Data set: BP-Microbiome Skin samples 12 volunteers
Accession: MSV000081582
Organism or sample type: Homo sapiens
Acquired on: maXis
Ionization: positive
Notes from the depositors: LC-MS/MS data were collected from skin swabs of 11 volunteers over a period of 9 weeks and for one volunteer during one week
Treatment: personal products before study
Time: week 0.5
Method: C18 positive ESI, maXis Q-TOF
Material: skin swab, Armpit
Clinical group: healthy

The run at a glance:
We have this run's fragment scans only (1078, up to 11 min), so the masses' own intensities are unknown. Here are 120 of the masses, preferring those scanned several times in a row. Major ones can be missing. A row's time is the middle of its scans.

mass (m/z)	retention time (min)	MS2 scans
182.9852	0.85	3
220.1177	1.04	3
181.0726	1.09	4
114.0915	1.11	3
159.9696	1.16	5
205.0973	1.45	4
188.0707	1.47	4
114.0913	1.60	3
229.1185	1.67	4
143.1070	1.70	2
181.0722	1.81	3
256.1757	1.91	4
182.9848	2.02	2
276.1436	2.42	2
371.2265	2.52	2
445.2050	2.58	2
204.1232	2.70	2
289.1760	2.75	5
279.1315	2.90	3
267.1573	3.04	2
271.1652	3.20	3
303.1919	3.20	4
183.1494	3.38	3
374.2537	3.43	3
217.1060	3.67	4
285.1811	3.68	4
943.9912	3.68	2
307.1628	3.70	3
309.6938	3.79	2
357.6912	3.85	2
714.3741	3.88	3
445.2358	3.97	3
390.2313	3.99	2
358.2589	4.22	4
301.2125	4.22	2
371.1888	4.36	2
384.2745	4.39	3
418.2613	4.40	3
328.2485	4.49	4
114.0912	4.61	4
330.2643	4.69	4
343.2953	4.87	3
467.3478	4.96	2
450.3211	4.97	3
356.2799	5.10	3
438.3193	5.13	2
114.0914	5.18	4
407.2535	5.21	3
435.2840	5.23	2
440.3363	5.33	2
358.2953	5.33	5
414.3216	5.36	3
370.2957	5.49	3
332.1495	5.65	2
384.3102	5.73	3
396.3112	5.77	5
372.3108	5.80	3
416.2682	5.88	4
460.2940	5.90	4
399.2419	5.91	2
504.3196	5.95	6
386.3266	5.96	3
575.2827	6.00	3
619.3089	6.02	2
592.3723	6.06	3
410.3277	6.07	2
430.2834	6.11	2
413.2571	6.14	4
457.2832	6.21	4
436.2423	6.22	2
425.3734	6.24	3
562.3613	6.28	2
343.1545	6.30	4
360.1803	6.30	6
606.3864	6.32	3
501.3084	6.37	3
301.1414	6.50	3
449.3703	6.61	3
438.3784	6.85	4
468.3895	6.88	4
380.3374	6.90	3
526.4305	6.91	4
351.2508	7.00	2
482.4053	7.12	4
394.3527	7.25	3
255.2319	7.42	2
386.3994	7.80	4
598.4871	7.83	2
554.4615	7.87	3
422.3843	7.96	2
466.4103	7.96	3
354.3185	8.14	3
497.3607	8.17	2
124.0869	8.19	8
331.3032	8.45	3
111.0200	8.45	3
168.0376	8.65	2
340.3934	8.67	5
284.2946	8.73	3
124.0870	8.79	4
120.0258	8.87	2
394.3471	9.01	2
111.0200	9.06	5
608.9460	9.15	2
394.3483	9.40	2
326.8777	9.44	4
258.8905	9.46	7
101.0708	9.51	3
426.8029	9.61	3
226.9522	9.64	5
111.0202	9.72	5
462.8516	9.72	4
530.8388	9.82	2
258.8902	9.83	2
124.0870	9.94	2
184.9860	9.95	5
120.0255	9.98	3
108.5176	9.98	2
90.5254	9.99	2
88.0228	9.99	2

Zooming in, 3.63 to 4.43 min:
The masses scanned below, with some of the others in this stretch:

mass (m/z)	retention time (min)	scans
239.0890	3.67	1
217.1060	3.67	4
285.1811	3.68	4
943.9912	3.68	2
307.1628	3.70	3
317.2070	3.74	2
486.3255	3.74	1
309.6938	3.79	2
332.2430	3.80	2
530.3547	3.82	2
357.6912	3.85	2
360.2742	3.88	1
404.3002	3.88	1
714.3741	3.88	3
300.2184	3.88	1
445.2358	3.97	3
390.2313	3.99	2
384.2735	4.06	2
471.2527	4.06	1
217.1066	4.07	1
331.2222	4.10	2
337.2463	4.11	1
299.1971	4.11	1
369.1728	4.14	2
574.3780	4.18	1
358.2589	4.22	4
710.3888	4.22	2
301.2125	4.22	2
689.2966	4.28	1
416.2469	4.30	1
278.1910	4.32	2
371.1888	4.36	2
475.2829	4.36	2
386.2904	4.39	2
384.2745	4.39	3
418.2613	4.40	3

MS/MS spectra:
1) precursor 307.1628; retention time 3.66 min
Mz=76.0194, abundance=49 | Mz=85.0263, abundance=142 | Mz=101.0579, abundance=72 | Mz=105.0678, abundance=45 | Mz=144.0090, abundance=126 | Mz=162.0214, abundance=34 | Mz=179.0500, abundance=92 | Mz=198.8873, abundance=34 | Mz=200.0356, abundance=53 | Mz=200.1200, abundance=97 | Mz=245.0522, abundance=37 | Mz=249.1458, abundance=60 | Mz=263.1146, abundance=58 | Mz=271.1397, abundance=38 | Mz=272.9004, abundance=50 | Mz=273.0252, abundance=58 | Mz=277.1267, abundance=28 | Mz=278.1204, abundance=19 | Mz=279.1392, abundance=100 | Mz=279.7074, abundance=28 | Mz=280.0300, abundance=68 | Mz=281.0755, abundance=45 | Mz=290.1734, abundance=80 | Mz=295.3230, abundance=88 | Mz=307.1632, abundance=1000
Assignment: The ion is C14H24N2NaO4+. This ion alone may not settle the call.

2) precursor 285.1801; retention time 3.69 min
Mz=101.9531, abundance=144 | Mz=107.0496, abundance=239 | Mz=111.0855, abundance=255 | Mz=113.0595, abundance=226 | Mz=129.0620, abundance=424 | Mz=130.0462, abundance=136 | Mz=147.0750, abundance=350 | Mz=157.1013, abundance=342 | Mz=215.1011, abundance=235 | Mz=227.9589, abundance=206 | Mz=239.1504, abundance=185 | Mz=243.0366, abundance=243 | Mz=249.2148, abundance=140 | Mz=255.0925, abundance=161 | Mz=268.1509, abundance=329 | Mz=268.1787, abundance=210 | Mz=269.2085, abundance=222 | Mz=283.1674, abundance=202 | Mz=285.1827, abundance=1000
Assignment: The ion is C14H25N2O4+. This scan alone may not settle the call.

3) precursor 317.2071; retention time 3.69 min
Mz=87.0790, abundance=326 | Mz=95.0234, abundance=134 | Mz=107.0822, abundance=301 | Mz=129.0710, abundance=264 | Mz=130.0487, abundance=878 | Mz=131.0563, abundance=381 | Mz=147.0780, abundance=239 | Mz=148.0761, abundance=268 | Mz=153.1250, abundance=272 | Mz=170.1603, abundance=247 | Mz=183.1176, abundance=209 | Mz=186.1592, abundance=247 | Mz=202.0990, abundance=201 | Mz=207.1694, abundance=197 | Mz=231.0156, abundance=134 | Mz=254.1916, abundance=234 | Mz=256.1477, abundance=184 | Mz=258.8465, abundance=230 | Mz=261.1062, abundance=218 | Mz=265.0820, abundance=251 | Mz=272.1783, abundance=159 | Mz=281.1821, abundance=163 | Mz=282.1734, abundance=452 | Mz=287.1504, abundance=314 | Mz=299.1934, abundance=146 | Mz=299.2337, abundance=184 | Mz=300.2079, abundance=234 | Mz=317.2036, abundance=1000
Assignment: Ion formula probably C15H29N2O5+. This scan alone may not settle the call.

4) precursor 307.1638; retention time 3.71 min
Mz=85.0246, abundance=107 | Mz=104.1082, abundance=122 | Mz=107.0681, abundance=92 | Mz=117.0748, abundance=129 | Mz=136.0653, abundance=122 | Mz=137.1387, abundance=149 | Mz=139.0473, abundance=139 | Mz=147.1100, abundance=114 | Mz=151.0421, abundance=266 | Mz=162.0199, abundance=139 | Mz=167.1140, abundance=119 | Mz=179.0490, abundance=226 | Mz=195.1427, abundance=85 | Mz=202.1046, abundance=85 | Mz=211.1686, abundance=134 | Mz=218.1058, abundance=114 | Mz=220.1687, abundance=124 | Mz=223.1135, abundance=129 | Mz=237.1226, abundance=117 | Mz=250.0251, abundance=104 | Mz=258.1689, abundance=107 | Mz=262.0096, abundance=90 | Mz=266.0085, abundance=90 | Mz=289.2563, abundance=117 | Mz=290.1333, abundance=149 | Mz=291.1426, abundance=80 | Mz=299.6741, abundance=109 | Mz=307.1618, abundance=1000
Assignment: The ion is C14H24N2NaO4+. This ion alone may not settle the call.

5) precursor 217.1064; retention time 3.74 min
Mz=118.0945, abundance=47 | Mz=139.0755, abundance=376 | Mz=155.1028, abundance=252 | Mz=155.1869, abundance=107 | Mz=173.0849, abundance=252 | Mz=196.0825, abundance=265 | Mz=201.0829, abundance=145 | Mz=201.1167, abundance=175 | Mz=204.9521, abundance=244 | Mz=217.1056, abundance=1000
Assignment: Ion formula probably C10H17O5+. This ion alone may not settle the call.

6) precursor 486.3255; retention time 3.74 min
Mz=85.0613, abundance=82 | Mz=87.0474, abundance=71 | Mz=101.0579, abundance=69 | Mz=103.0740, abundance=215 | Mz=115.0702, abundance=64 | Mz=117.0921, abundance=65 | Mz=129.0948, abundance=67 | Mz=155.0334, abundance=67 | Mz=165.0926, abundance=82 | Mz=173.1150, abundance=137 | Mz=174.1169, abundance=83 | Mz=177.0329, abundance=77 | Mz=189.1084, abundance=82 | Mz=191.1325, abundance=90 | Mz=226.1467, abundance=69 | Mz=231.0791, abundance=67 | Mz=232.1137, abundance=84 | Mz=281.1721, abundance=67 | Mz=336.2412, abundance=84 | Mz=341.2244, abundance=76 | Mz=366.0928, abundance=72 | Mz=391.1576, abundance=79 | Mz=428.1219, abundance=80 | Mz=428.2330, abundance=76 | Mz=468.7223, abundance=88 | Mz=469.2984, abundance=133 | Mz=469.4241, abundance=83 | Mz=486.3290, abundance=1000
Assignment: Losses from the precursor: NH3 to 469.2984. Small ions: 117.0921 C6H13O2+.

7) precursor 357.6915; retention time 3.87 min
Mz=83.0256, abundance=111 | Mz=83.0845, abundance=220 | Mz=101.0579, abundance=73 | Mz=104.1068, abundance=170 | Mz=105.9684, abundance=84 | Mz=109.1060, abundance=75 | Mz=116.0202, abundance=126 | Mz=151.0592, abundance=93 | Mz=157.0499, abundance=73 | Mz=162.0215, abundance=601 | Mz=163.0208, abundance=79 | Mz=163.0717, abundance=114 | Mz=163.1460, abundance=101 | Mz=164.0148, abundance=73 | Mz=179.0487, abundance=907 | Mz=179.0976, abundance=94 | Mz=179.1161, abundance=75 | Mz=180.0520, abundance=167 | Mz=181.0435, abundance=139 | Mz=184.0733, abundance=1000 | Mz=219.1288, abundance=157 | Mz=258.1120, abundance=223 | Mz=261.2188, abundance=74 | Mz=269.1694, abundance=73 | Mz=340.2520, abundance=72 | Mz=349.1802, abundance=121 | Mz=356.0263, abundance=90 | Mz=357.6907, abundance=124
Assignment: Small ions: 104.1068 C5H14NO+, 83.0845 C6H11+. Commonly read as 104.1068 (choline), though other structures fit.

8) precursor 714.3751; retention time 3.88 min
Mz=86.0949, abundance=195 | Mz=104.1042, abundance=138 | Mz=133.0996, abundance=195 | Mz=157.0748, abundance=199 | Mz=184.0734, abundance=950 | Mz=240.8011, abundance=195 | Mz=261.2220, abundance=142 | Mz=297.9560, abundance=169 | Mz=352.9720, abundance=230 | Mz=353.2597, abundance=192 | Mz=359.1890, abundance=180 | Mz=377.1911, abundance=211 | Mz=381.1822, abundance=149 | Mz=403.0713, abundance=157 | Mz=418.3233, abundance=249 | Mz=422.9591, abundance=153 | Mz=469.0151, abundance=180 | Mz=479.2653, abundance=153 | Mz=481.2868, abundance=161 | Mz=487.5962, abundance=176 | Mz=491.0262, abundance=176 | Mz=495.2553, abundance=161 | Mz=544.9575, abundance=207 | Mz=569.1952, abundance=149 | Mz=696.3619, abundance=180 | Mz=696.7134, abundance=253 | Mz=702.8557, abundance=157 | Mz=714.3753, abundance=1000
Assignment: Losses from the precursor: H2O to 696.3619. Small ions: 86.0949 C5H12N+.

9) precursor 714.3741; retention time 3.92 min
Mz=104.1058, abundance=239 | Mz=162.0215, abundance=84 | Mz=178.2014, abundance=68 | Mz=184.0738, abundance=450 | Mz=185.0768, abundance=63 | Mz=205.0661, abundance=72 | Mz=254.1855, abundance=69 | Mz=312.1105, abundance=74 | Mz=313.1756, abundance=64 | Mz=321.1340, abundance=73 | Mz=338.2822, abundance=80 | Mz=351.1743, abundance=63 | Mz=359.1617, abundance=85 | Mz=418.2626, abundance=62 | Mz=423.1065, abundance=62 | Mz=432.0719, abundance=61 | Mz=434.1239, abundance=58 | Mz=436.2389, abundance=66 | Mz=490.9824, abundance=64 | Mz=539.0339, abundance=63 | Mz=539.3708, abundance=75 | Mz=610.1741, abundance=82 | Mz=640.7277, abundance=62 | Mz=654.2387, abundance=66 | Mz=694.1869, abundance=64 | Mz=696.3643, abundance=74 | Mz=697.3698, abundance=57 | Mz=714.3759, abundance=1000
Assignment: Losses from the precursor: H2O to 696.3643. Small ions: 104.1058 C5H14NO+. Commonly read as 104.1058 (choline), though other structures fit. Tentative formulas, best first: C41H52N3O8+, score 0.09.

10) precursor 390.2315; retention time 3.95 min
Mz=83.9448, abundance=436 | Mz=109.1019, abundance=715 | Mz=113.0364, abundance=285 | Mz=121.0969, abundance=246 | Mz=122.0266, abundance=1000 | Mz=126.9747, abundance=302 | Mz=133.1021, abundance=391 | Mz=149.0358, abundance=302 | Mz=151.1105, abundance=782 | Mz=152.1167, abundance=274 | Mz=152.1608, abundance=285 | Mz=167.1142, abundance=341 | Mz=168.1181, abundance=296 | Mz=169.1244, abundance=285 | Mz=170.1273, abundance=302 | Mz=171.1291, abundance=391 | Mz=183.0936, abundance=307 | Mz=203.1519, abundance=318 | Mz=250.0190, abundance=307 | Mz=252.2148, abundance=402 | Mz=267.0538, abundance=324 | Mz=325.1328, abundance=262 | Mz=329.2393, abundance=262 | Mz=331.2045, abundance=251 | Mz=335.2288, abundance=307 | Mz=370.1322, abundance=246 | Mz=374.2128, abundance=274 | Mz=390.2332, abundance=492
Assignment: Ion formula probably C19H36NO5S+. This scan alone may not settle the call. Some main peaks are unassigned, so the spectrum may be mixed.

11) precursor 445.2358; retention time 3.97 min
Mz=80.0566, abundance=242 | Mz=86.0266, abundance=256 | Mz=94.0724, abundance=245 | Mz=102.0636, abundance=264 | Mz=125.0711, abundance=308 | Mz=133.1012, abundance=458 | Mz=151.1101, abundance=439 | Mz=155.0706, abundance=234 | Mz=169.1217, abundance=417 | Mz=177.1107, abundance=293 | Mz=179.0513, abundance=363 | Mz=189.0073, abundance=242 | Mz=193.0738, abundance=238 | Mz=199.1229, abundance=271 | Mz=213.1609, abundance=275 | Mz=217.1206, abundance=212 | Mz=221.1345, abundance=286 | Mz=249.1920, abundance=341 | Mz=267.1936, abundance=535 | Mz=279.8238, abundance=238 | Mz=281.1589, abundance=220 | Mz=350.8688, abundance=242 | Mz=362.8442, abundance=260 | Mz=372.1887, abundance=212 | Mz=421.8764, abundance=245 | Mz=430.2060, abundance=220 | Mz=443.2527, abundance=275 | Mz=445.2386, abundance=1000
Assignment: C21H37N2O6S+; most likely C21H36N2O6S as [M+H]+. No structure assigned. This scan alone may not settle the call. (p = 0.73).
Assigned peaks: 445.2386 = precursor; 281.1589 = C16H25O2S+; 221.1345 = C14H21S+; 217.1206 = C14H17O2+; 213.1609 = C11H21N2O2+; 199.1229 = C13H15N2+; 179.0513 = C10H11OS+; 169.1217 = C10H17O2+; 155.0706 = C8H11O3+; 151.1101 = C10H15O+; 133.1012 = C10H13+; 125.0711 = C6H9N2O+

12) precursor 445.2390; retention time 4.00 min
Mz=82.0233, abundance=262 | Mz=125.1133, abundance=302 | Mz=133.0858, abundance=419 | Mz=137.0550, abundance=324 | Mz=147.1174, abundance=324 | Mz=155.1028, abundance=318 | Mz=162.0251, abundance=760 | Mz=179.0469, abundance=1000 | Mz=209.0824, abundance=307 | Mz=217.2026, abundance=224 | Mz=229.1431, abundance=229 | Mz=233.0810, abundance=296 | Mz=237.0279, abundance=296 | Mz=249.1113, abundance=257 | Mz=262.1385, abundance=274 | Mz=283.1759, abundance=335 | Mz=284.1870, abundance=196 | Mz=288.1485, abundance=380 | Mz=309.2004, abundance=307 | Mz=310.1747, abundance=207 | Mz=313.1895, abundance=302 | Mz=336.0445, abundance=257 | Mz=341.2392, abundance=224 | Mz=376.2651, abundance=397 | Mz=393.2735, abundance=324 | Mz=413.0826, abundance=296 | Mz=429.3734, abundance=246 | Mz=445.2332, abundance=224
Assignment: C21H37N2O6S+; most likely C21H36N2O6S as [M+H]+. No structure assigned. This scan alone may not settle the call. (p = 0.73).
Assigned peaks: 445.2332 = precursor; 313.1895 = C19H25N2O2+; 284.1870 = C15H26NO4+; 249.1113 = C14H17O4+; 233.0810 = C13H13O4+; 229.1431 = C12H21O4+; 179.0469 = C5H11N2O3S+; 147.1174 = C11H15+; 137.0550 = C3H9N2O4+

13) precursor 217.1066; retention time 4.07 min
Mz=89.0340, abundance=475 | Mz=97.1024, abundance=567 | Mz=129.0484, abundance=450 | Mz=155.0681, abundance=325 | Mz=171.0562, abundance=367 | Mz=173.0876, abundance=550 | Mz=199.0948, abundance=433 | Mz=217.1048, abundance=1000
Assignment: Ion formula probably C10H17O5+. This ion alone may not settle the call.

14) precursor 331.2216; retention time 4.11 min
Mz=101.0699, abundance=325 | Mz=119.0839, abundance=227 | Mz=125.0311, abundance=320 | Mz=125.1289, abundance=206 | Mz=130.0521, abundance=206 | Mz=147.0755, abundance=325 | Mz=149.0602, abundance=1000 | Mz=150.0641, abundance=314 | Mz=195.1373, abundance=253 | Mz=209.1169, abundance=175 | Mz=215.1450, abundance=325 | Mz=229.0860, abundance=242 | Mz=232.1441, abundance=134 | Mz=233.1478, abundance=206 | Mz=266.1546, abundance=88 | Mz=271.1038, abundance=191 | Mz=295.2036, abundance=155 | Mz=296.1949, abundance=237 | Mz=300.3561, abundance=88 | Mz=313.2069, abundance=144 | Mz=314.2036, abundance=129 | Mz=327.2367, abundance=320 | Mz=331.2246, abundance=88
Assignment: C16H31N2O5+; most likely C16H30N2O5 as [M+H]+. No structure assigned. This scan alone may not settle the call. (p = 0.79).
Assigned peaks: 331.2246 = precursor; 295.2036 = C16H27N2O3+ (loss of 2 H2O); 233.1478 = C10H21N2O4+ (loss of C6H10O); 195.1373 = C12H19O2+; 149.0602 = C9H9O2+; 147.0755 = C5H11N2O3+; 119.0839 = C9H11+; 101.0699 = C4H9N2O+

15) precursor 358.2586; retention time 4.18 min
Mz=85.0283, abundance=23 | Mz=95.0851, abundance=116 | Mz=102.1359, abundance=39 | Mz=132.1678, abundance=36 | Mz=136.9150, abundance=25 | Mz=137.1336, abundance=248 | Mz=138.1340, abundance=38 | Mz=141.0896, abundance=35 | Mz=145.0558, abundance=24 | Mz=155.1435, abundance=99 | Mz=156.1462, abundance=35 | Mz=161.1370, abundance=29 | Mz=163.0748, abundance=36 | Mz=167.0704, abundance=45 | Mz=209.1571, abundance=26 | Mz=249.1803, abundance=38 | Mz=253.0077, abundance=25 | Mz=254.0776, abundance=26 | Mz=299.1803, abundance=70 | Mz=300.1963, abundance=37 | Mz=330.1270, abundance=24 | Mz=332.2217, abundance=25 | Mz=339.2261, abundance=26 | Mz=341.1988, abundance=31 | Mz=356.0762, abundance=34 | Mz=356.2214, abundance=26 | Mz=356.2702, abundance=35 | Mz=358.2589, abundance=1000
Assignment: Small ions: 137.1336 C10H17+, 85.0283 C4H5O2+. Tentative formulas, best first: C19H36NO5+, score 0.24.

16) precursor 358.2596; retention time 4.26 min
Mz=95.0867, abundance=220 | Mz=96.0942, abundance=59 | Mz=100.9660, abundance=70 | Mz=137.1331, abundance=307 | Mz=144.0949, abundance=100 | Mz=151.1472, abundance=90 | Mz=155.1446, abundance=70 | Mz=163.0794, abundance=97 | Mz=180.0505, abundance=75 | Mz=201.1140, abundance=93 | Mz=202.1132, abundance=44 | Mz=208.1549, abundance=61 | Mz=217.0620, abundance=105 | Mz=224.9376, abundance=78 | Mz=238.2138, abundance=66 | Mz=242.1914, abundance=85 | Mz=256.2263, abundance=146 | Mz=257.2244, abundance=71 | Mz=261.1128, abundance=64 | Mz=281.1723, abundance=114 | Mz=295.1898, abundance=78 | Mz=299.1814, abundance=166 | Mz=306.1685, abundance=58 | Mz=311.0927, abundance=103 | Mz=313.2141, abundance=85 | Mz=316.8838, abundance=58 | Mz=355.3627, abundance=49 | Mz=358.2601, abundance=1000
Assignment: Small ions: 137.1331 C10H17+, 95.0867 C7H11+.

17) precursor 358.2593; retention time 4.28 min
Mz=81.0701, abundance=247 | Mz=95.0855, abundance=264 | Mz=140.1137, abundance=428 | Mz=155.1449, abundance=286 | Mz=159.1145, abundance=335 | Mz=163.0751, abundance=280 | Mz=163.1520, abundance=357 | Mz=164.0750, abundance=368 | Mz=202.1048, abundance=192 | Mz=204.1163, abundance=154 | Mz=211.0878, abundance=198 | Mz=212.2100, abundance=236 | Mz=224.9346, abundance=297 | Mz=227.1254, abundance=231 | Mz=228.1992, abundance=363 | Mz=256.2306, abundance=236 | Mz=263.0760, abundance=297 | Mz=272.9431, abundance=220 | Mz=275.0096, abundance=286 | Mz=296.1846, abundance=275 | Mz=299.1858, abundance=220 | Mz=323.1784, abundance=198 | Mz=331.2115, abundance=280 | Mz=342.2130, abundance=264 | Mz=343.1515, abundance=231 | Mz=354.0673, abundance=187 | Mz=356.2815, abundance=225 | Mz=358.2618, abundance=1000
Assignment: Ion formula probably C19H36NO5+. This spectrum alone may not be enough to confirm it. Some main peaks are unassigned, so the spectrum may be mixed.

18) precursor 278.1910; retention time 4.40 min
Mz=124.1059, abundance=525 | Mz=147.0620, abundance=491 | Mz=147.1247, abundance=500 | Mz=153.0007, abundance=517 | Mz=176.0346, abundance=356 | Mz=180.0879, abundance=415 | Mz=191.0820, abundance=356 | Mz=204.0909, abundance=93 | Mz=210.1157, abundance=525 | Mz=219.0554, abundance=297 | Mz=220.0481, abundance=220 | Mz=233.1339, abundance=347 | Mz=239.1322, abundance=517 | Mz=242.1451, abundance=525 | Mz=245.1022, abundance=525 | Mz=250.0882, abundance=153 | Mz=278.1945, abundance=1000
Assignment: Losses from the precursor: C2H7N to 233.1339.

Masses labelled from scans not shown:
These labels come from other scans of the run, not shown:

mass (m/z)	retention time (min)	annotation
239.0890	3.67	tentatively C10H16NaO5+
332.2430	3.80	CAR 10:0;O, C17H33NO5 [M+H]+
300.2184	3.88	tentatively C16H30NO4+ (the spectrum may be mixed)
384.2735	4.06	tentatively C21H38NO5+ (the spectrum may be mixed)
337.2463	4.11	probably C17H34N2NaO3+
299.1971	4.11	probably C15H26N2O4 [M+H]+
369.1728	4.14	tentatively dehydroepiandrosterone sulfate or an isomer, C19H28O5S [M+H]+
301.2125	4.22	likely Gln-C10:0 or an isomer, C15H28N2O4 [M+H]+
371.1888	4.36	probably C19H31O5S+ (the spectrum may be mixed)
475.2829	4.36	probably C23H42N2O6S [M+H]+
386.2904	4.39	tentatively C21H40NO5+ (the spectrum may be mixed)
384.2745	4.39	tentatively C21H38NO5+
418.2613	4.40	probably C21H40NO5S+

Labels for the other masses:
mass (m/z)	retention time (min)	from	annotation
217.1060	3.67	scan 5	tentatively C10H17O5+
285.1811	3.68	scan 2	probably C14H25N2O4+
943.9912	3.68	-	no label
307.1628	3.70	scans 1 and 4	probably C14H24N2NaO4+
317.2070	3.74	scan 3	tentatively C15H29N2O5+
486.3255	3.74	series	likely a PEG-type polymer or detergent, in a series with steps of C2H4O
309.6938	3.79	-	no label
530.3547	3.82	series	likely a PEG-type polymer or detergent, in a series with steps of C2H4O
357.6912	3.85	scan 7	no label
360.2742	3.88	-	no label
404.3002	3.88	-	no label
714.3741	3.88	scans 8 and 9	no label
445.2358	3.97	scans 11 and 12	probably C21H36N2O6S [M+H]+
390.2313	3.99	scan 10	tentatively C19H36NO5S+ (the spectrum may be mixed)
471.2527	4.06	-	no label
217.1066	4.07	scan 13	tentatively C10H17O5+
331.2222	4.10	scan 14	probably C16H30N2O5 [M+H]+
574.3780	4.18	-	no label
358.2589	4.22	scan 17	tentatively C19H36NO5+ (the spectrum may be mixed)
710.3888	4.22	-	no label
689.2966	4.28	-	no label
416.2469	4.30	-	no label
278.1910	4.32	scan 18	no label